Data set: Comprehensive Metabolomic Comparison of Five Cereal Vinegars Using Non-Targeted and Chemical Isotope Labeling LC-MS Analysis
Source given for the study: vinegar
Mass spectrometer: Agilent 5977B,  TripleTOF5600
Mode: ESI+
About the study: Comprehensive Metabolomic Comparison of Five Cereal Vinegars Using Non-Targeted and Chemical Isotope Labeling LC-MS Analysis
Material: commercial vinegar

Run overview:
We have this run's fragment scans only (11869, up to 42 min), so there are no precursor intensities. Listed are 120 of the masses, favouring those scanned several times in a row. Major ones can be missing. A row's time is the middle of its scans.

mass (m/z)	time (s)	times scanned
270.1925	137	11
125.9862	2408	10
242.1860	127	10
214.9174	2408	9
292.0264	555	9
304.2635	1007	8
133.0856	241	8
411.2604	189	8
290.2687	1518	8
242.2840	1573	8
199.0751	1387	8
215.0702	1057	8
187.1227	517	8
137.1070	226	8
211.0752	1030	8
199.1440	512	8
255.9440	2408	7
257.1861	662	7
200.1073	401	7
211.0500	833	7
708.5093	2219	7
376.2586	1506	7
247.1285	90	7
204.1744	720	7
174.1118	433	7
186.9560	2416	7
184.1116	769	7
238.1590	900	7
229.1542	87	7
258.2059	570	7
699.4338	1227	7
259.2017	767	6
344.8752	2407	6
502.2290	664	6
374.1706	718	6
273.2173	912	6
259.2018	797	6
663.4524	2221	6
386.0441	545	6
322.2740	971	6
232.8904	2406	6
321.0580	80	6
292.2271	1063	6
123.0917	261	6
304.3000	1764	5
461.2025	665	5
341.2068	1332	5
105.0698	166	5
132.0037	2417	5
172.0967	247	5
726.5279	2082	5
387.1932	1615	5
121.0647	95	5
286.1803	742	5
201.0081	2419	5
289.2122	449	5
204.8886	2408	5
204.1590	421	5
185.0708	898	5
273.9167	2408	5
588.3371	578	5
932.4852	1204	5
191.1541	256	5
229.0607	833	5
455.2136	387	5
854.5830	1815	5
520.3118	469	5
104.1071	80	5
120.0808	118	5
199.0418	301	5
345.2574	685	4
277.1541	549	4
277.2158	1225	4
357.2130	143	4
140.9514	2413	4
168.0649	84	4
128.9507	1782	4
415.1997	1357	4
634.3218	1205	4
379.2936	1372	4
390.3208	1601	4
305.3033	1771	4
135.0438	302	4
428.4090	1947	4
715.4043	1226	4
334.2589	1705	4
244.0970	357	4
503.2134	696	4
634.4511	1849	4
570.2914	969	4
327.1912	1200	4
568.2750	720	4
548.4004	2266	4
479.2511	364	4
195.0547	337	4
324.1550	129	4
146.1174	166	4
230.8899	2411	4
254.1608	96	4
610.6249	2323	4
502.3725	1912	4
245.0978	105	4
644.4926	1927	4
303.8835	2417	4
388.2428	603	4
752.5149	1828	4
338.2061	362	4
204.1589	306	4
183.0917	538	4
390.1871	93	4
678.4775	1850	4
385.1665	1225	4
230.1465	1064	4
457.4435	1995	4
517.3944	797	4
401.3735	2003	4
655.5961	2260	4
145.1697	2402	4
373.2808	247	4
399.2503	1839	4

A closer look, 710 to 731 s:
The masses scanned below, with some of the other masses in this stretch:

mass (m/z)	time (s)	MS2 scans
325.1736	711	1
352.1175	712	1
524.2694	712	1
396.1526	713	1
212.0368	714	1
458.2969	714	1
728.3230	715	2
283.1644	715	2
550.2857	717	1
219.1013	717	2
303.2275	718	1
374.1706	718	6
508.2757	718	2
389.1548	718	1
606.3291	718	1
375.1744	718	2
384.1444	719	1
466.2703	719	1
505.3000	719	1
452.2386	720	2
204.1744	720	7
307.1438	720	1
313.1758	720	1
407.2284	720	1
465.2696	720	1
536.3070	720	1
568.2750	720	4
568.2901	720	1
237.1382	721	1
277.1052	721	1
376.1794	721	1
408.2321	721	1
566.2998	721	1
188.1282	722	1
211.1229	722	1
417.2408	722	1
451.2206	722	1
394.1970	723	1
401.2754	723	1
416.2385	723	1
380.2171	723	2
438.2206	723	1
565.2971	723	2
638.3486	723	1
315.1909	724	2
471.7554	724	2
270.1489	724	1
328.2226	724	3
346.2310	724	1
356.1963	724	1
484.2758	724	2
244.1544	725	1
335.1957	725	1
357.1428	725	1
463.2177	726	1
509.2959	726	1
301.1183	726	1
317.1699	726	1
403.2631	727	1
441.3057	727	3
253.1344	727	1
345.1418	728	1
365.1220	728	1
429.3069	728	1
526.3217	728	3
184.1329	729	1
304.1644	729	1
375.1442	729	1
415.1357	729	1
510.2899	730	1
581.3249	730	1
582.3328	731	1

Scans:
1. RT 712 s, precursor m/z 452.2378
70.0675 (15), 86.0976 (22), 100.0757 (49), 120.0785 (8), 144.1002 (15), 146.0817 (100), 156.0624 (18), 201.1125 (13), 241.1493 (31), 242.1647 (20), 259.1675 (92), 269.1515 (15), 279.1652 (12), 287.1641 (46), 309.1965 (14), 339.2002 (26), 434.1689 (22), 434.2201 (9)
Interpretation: Likely formula C22H33N3O7 ([M+H]+, ion C22H34N3O7+). (p = 0.83). Class: Carboxylic acids and derivatives.
Peaks: 86.0976 C5H12N+; 100.0757 C5H10NO+; 146.0817 C6H12NO3+; 201.1125 C10H17O4+; 242.1647 C15H20N3+; 269.1515 C13H21N2O4+ (loss of C9H13NO3); 287.1641 C18H23O3+ (loss of C4H11N3O4); 309.1965 C20H25N2O+

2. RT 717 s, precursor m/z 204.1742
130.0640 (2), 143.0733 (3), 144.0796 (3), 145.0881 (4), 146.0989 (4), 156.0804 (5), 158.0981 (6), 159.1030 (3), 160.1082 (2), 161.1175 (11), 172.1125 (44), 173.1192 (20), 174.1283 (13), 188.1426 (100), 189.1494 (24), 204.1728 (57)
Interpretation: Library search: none. No formula scored well. Low-mass fragments fit 174.1283 C12H16N+.

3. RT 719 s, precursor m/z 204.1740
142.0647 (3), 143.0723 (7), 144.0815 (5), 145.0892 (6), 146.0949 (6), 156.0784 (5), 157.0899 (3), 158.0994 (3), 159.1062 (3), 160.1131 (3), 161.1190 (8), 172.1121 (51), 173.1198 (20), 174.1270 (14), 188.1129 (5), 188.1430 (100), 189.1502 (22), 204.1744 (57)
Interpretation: The ion is C14H22N+. (p = 1.00).
Peaks: 174.1270 C12H16N+ (loss of C2H6); 188.1430 C13H18N+ (loss of CH4); 204.1744 C14H22N+ precursor

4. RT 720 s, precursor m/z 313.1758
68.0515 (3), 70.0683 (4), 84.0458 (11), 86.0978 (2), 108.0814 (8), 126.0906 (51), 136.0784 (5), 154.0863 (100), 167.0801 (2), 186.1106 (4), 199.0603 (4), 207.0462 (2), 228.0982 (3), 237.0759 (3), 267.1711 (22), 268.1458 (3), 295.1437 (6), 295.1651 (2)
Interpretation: Likely formula C15H24N2O5 ([M+H]+, ion C15H25N2O5+). (p = 0.95). Class: Carboxylic acids and derivatives.
Peaks: 108.0814 C7H10N+; 126.0906 C7H12NO+ (loss of C8H13NO4); 154.0863 C8H12NO2+ (loss of C7H13NO3); 199.0603 C9H11O5+ (loss of C6H14N2); 267.1711 C14H23N2O3+ (loss of CH2O2)

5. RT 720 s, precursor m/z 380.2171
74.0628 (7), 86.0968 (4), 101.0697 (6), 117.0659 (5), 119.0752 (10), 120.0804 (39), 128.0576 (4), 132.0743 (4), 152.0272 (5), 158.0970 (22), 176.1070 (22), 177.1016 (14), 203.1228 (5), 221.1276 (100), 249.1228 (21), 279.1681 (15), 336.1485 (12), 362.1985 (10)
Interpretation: Tentatively Thr-Phe-Leu, CC(C)CC(NC(=O)C(Cc1ccccc1)NC(=O)C(N)C(C)O)C(=O)O or a related isomer (C19H29N3O5, [M+H]+). (p = 0.50). Class: Polypeptides.
Chance of each structure for C19H29N3O5 [M+H]+: Thr-Phe-Leu, CC(C)CC(NC(=O)C(Cc1ccccc1)NC(=O)C(N)C(C)O)C(=O)O 0.22; Thr-Phe-Ile, CCC(C)C(NC(=O)C(Cc1ccccc1)NC(=O)C(N)C(C)O)C(=O)O 0.09; other 0.69
Peaks: 101.0697 C4H9N2O+; 117.0659 C4H9N2O2+; 120.0804 C8H10N+; 158.0970 C11H12N+; 176.1070 C11H14NO+; 177.1016 C10H13N2O+; 221.1276 C12H17N2O2+ (loss of C7H13NO3); 249.1228 C13H17N2O3+ (loss of C6H13NO2)

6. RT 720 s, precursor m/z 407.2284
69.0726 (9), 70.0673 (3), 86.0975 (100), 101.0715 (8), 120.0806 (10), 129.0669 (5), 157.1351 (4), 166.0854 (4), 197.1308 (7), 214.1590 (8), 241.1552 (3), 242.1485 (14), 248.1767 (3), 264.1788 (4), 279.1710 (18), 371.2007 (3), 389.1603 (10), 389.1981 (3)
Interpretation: Likely formula C20H30N4O5 ([M+H]+, ion C20H31N4O5+). (p = 0.95). Class: Polypeptides.
Chance of each structure for C20H30N4O5 [M+H]+: CC(C)CC(NC(=O)C(C)NC(=O)CN)C(=O)NC(Cc1ccccc1)C(=O)O (in silico) 0.20; other 0.80
Peaks: 86.0975 C5H12N+; 101.0715 C4H9N2O+; 120.0806 C8H10N+; 129.0669 C5H9N2O2+; 166.0854 C9H12NO2+; 214.1590 C15H20N+ (loss of C5H11N3O5); 242.1485 C11H20N3O3+ (loss of C9H11NO2); 279.1710 C15H23N2O3+ (loss of C5H8N2O2)

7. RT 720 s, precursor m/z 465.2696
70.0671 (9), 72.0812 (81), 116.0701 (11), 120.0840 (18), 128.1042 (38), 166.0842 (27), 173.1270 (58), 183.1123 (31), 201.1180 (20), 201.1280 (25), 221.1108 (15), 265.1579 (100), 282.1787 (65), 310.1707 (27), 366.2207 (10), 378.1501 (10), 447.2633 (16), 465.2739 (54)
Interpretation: Likely formula C23H36N4O6 ([M+H]+, ion C23H37N4O6+).

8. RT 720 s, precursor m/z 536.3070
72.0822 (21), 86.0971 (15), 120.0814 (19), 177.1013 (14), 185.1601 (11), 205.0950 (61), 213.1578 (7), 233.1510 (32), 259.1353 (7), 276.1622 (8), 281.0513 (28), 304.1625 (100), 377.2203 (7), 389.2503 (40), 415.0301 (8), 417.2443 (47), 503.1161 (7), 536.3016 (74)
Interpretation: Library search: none. No formula scored well. Low-mass fragments fit 120.0814 C8H10N+, 86.0971 C5H12N+. Commonly read as 120.0814 (phenylalanine immonium), though other structures fit.

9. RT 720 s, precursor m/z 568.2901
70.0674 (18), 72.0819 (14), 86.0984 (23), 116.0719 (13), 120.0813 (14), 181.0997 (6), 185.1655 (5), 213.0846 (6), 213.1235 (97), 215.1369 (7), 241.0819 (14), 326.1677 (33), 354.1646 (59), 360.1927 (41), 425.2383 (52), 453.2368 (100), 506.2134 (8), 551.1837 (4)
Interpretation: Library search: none. No formula scored well. Low-mass fragments fit 120.0813 C8H10N+, 116.0719 C5H10NO2+, 72.0819 C4H10N+.

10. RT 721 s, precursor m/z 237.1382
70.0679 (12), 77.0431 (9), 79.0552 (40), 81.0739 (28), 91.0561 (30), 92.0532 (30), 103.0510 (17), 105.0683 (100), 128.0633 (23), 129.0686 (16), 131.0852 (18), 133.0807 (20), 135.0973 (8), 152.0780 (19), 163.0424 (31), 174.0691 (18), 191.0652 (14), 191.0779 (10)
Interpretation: Tentative composition C16H17N2+. Much of the strong signal is not assigned to this ion.

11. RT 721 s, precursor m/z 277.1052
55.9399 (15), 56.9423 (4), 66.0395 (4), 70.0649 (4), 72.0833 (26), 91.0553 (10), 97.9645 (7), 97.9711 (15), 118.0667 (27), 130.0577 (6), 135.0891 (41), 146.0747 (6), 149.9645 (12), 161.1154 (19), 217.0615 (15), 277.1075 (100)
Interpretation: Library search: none. No formula scored well. Low-mass fragments fit 91.0553 C7H7+, 70.0649 C4H8N+. Commonly read as 91.0553 (benzyl or tropylium), though other structures fit.

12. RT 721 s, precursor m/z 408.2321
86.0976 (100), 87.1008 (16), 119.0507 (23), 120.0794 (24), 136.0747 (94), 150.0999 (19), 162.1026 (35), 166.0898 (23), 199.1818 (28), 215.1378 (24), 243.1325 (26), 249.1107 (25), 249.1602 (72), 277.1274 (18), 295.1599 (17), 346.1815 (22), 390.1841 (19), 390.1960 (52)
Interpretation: Likely formula C20H30N4O5 ([M+H]+, ion C20H31N4O5+). (p = 0.86) Class: Polypeptides. The selected precursor is its M+1 isotope peak.

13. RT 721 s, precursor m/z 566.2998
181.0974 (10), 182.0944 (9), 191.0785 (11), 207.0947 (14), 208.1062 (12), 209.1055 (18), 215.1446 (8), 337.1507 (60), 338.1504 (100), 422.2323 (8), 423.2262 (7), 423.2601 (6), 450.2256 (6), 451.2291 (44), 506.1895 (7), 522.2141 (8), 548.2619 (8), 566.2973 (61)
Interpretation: Likely formula C26H40N6O8 ([M+H]+, ion C26H41N6O8+). The selected precursor is its M+1 isotope peak. (p = 0.72)

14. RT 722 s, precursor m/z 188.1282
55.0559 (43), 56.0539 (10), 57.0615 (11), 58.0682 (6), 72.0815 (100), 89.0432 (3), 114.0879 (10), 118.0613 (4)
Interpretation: Likely formula C9H17NO3 ([M+H]+, ion C9H18NO3+). (p = 0.95). Class: Carboxylic acids and derivatives.
Chance of each structure for C9H17NO3 [M+H]+: 3-methyl-2-(2-methylpropanoylamino)butanoic acid, CC(C)C(=O)NC(C(=O)O)C(C)C 0.08; ethyl 2-acetamido-3-methylbutanoate, CCOC(=O)C(NC(C)=O)C(C)C 0.03; other 0.89
Peaks: 72.0815 C4H10N+ (loss of C5H8O3)

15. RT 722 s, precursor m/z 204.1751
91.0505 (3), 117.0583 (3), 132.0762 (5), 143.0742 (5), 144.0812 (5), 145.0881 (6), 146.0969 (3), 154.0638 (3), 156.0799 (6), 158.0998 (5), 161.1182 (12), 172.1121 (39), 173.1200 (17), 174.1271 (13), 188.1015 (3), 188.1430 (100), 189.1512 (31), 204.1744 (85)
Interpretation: The ion is C14H22N+. (p = 1.00).
Peaks: 174.1271 C12H16N+ (loss of C2H6); 188.1430 C13H18N+ (loss of CH4); 204.1744 C14H22N+ precursor

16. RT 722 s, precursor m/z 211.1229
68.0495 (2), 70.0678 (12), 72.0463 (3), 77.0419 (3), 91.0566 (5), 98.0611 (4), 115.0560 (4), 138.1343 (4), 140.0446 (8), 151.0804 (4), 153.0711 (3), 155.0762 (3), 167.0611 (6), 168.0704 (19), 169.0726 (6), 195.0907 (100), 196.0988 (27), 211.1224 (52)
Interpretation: Tentative composition C14H15N2+. The call may need more than this one scan. (p = 0.66).
Peaks: 167.0611 C11H7N2+ (loss of C3H8); 195.0907 C13H11N2+ (loss of CH4); 211.1224 C14H15N2+ precursor

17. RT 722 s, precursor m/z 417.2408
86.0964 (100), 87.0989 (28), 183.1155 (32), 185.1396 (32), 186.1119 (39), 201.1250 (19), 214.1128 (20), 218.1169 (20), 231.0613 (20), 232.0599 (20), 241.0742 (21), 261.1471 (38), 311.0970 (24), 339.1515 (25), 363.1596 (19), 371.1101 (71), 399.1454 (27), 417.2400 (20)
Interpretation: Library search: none. No formula scored well. Low-mass fragments fit 86.0964 C5H12N+. Commonly read as 86.0964 (leucine or isoleucine immonium), though other structures fit.

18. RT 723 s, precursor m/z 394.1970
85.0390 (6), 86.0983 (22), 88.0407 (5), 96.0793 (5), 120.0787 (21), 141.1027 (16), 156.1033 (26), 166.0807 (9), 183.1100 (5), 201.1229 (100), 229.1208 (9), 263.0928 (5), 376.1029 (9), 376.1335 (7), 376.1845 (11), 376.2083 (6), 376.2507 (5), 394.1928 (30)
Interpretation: Tentatively Asp-Leu-Phe, CC(C)CC(NC(=O)C(N)CC(=O)O)C(=O)NC(Cc1ccccc1)C(=O)O or a related isomer (C19H27N3O6, [M+H]+). (p = 0.51). Class: Polypeptides.
Peaks: 85.0390 C3H5N2O+; 141.1027 C7H13N2O+; 156.1033 C8H14NO2+; 201.1229 C9H17N2O3+ (loss of C10H11NO3); 263.0928 C14H15O5+ (loss of C5H13N3O); 376.1845 C19H26N3O5+ (loss of H2O)

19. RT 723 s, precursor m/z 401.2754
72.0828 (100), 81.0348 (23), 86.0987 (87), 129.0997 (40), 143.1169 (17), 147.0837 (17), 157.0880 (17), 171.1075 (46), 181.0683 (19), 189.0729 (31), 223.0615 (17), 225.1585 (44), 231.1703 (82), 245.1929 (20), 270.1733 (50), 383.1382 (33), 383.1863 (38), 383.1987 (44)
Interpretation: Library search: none. No formula scored well. Low-mass fragments fit 81.0348 C5H5O+.

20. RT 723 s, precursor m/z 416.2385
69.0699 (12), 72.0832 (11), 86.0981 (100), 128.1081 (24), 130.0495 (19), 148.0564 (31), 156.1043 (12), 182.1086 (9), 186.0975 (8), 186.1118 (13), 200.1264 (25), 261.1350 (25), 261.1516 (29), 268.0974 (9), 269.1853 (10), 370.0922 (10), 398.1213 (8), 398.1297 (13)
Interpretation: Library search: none. No formula scored well. Low-mass fragments fit 128.1081 C7H14NO+, 69.0699 C5H9+.

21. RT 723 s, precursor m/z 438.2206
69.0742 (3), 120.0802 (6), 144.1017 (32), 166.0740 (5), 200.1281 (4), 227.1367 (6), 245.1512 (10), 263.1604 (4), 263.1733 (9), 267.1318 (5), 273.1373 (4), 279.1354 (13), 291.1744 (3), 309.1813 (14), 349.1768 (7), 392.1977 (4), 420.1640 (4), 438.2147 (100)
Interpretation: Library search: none. No formula scored well. Losses from the precursor: C5H7NO3 to 309.1813.

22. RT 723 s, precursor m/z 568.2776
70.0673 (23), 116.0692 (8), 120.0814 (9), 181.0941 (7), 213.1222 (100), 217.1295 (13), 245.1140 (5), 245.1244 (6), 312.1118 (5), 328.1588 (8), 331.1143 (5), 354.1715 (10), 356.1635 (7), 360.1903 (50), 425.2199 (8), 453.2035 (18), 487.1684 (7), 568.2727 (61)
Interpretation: Likely formula C29H37N5O7 ([M+H]+, ion C29H38N5O7+). (p = 0.93).
Chance of each structure for C29H37N5O7 [M+H]+: O=C1CCC(C(=O)N2CCCC2C(=O)NC(Cc2ccccc2)C(=O)N2CCCC2C(=O)N2CCCC2C(=O)O)N1 (in silico) 0.17; other 0.83
Peaks: 120.0814 C8H10N+; 181.0941 C4H13N4O4+; 217.1295 C8H17N4O3+; 245.1140 C10H17N2O5+; 245.1244 C9H17N4O4+; 354.1715 C21H24NO4+; 453.2035 C25H29N2O6+ (loss of C4H9N3O); 568.2727 C29H38N5O7+ precursor

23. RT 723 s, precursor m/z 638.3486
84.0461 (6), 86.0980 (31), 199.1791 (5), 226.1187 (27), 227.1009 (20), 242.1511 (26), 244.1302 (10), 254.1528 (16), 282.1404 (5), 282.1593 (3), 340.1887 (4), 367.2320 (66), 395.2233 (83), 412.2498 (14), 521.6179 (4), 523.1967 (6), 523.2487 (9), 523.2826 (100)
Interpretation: Likely formula C29H47N7O9 ([M+H]+, ion C29H48N7O9+). (p = 0.97). Class: Polypeptides.
Peaks: 226.1187 C10H16N3O3+; 242.1511 C11H20N3O3+; 282.1404 C8H20N5O6+; 523.2487 C23H35N6O8+ (loss of C6H13NO)

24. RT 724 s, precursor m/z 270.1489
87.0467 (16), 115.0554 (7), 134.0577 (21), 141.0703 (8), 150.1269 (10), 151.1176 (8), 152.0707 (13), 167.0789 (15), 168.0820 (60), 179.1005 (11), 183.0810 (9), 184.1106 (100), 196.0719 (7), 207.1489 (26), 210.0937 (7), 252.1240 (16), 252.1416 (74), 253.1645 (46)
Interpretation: Likely formula C17H19NO2 ([M+H]+, ion C17H20NO2+).

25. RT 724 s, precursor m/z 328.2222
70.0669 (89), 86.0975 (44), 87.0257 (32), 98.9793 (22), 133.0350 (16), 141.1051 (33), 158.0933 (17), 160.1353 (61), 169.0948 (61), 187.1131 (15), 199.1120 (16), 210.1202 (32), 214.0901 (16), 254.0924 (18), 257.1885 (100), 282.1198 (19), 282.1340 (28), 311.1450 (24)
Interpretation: Likely formula C16H29N3O4 ([M+H]+, ion C16H30N3O4+). Much of the strong signal is not assigned to this ion.

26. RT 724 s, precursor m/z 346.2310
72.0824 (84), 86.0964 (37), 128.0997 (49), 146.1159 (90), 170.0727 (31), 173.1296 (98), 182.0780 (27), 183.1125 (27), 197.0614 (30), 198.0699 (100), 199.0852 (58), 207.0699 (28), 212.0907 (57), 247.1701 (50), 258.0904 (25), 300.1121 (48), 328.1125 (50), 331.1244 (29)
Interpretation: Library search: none. No formula scored well. Low-mass fragments fit 86.0964 C5H12N+. Commonly read as 86.0964 (leucine or isoleucine immonium), though other structures fit.

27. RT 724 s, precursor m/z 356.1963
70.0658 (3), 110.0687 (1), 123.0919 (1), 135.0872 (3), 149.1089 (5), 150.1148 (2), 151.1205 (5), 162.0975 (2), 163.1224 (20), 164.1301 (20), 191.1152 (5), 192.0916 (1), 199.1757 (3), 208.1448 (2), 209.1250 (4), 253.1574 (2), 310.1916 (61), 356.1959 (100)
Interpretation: Tentative composition C20H26N3O3+. (p = 0.61).
Peaks: 70.0658 C4H8N+; 163.1224 C10H15N2+ (loss of C10H11NO3); 310.1916 C19H24N3O+ (loss of CH2O2); 356.1959 C20H26N3O3+ precursor

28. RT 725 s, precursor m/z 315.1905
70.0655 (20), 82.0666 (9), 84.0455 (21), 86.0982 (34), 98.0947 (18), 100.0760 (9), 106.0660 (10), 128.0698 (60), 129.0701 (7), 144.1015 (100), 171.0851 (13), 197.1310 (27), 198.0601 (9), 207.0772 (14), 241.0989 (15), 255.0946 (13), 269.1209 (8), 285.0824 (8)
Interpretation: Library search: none. No formula scored well. Low-mass fragments fit 106.0660 C7H8N+, 84.0455 C4H6NO+, 70.0655 C4H8N+. Commonly read as 84.0455 (glutamate or glutamine fragment), 70.0655 (proline immonium), though other structures fit.

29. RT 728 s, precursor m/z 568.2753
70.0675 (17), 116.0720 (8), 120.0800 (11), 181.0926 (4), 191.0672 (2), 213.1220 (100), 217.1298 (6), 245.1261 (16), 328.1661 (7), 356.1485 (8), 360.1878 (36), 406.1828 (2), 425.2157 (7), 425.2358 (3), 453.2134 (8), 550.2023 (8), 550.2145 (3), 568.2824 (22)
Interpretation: Likely formula C29H37N5O7 ([M+H]+, ion C29H38N5O7+). (p = 0.94).
Chance of each structure for C29H37N5O7 [M+H]+: O=C1CCC(C(=O)N2CCCC2C(=O)NC(Cc2ccccc2)C(=O)N2CCCC2C(=O)N2CCCC2C(=O)O)N1 (in silico) 0.17; other 0.83
Peaks: 116.0720 C5H10NO2+; 120.0800 C8H10N+; 181.0926 C4H13N4O4+; 217.1298 C8H17N4O3+; 328.1661 C18H22N3O3+; 356.1485 C20H22NO5+; 360.1878 C14H26N5O6+; 453.2134 C24H29N4O5+ (loss of C5H9NO2); 568.2824 C29H38N5O7+ precursor

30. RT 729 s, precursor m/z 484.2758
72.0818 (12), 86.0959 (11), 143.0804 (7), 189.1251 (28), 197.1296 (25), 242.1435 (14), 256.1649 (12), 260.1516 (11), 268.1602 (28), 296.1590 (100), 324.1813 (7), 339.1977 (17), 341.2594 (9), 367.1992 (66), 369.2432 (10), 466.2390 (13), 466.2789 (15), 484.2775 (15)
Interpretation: Tentative composition C22H38N5O7+. (p = 0.54).
Peaks: 72.0818 C4H10N+; 86.0959 C5H12N+; 197.1296 C10H17N2O2+; 256.1649 C12H22N3O3+; 260.1516 C13H18N5O+; 268.1602 C8H22N5O5+; 324.1813 C17H26NO5+ (loss of C5H12N4O2); 367.1992 C17H27N4O5+ (loss of C5H11NO2); 484.2775 C22H38N5O7+ precursor

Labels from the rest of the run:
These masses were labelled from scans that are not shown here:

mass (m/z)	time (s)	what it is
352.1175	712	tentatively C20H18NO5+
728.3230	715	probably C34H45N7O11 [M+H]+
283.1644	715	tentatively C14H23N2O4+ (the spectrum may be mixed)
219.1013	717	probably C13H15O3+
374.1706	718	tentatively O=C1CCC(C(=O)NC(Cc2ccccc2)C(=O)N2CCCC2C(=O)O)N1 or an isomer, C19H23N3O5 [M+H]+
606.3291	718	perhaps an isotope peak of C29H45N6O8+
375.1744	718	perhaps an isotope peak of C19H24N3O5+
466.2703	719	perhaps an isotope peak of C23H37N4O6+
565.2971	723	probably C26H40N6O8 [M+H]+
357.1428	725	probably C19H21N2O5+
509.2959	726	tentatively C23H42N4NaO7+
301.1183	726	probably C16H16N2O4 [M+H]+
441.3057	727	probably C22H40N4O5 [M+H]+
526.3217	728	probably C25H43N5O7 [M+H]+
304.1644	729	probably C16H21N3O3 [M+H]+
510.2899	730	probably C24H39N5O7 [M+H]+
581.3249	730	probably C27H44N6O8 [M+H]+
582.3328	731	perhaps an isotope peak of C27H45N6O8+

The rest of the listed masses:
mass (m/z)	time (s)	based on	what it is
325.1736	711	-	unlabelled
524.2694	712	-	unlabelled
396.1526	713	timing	probably [M+Na]+ of the molecule that gives 374.1706 (C19H23N3O5)
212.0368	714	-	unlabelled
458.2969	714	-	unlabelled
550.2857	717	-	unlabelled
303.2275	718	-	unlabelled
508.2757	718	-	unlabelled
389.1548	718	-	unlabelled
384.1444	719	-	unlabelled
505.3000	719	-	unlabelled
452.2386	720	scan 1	probably C22H33N3O7 [M+H]+
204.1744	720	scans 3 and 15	C14H22N+
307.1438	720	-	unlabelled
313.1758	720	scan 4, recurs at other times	probably C15H24N2O5 [M+H]+ (perhaps background, or a peak's tail)
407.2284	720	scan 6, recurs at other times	probably C20H30N4O5 [M+H]+ (perhaps background, or a peak's tail)
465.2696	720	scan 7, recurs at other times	probably C23H36N4O6 [M+H]+ (perhaps background, or a peak's tail)
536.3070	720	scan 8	unlabelled
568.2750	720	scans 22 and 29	probably C29H37N5O7 [M+H]+
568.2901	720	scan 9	unlabelled
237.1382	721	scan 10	tentatively C16H17N2+ (the spectrum may be mixed)
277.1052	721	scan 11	unlabelled
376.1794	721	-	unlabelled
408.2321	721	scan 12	perhaps an isotope peak of C20H31N4O5+
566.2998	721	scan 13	perhaps an isotope peak of C26H41N6O8+
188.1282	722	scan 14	probably C9H17NO3 [M+H]+
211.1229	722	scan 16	tentatively C14H15N2+
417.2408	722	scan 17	unlabelled
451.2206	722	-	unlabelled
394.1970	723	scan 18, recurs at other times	tentatively Asp-Leu-Phe or an isomer, C19H27N3O6 [M+H]+ (perhaps background, or a peak's tail)
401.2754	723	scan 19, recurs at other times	unlabelled (perhaps background, or a peak's tail)
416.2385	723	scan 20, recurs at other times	unlabelled (perhaps background, or a peak's tail)
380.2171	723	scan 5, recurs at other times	tentatively Thr-Phe-Leu or an isomer, C19H29N3O5 [M+H]+ (perhaps background, or a peak's tail)
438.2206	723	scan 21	unlabelled
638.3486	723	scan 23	probably C29H47N7O9 [M+H]+
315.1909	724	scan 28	unlabelled
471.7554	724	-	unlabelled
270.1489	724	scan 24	probably C17H19NO2 [M+H]+
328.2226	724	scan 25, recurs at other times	probably C16H29N3O4 [M+H]+ (the spectrum may be mixed) (perhaps background, or a peak's tail)
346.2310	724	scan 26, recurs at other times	unlabelled (perhaps background, or a peak's tail)
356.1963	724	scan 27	tentatively C20H26N3O3+
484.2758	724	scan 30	tentatively C22H38N5O7+
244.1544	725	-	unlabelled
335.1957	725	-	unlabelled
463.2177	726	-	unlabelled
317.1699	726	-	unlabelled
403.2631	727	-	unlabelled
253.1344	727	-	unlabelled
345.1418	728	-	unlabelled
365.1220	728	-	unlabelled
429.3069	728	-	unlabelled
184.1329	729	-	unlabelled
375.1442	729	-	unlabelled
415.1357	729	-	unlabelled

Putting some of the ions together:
- At 718 s, 2 masses probably come from one molecule, tentatively O=C1CCC(C(=O)NC(Cc2ccccc2)C(=O)N2CCCC2C(=O)O)N1 or an isomer (C19H23N3O5): 374.1706 [M+H]+ and 396.1526 [M+Na]+.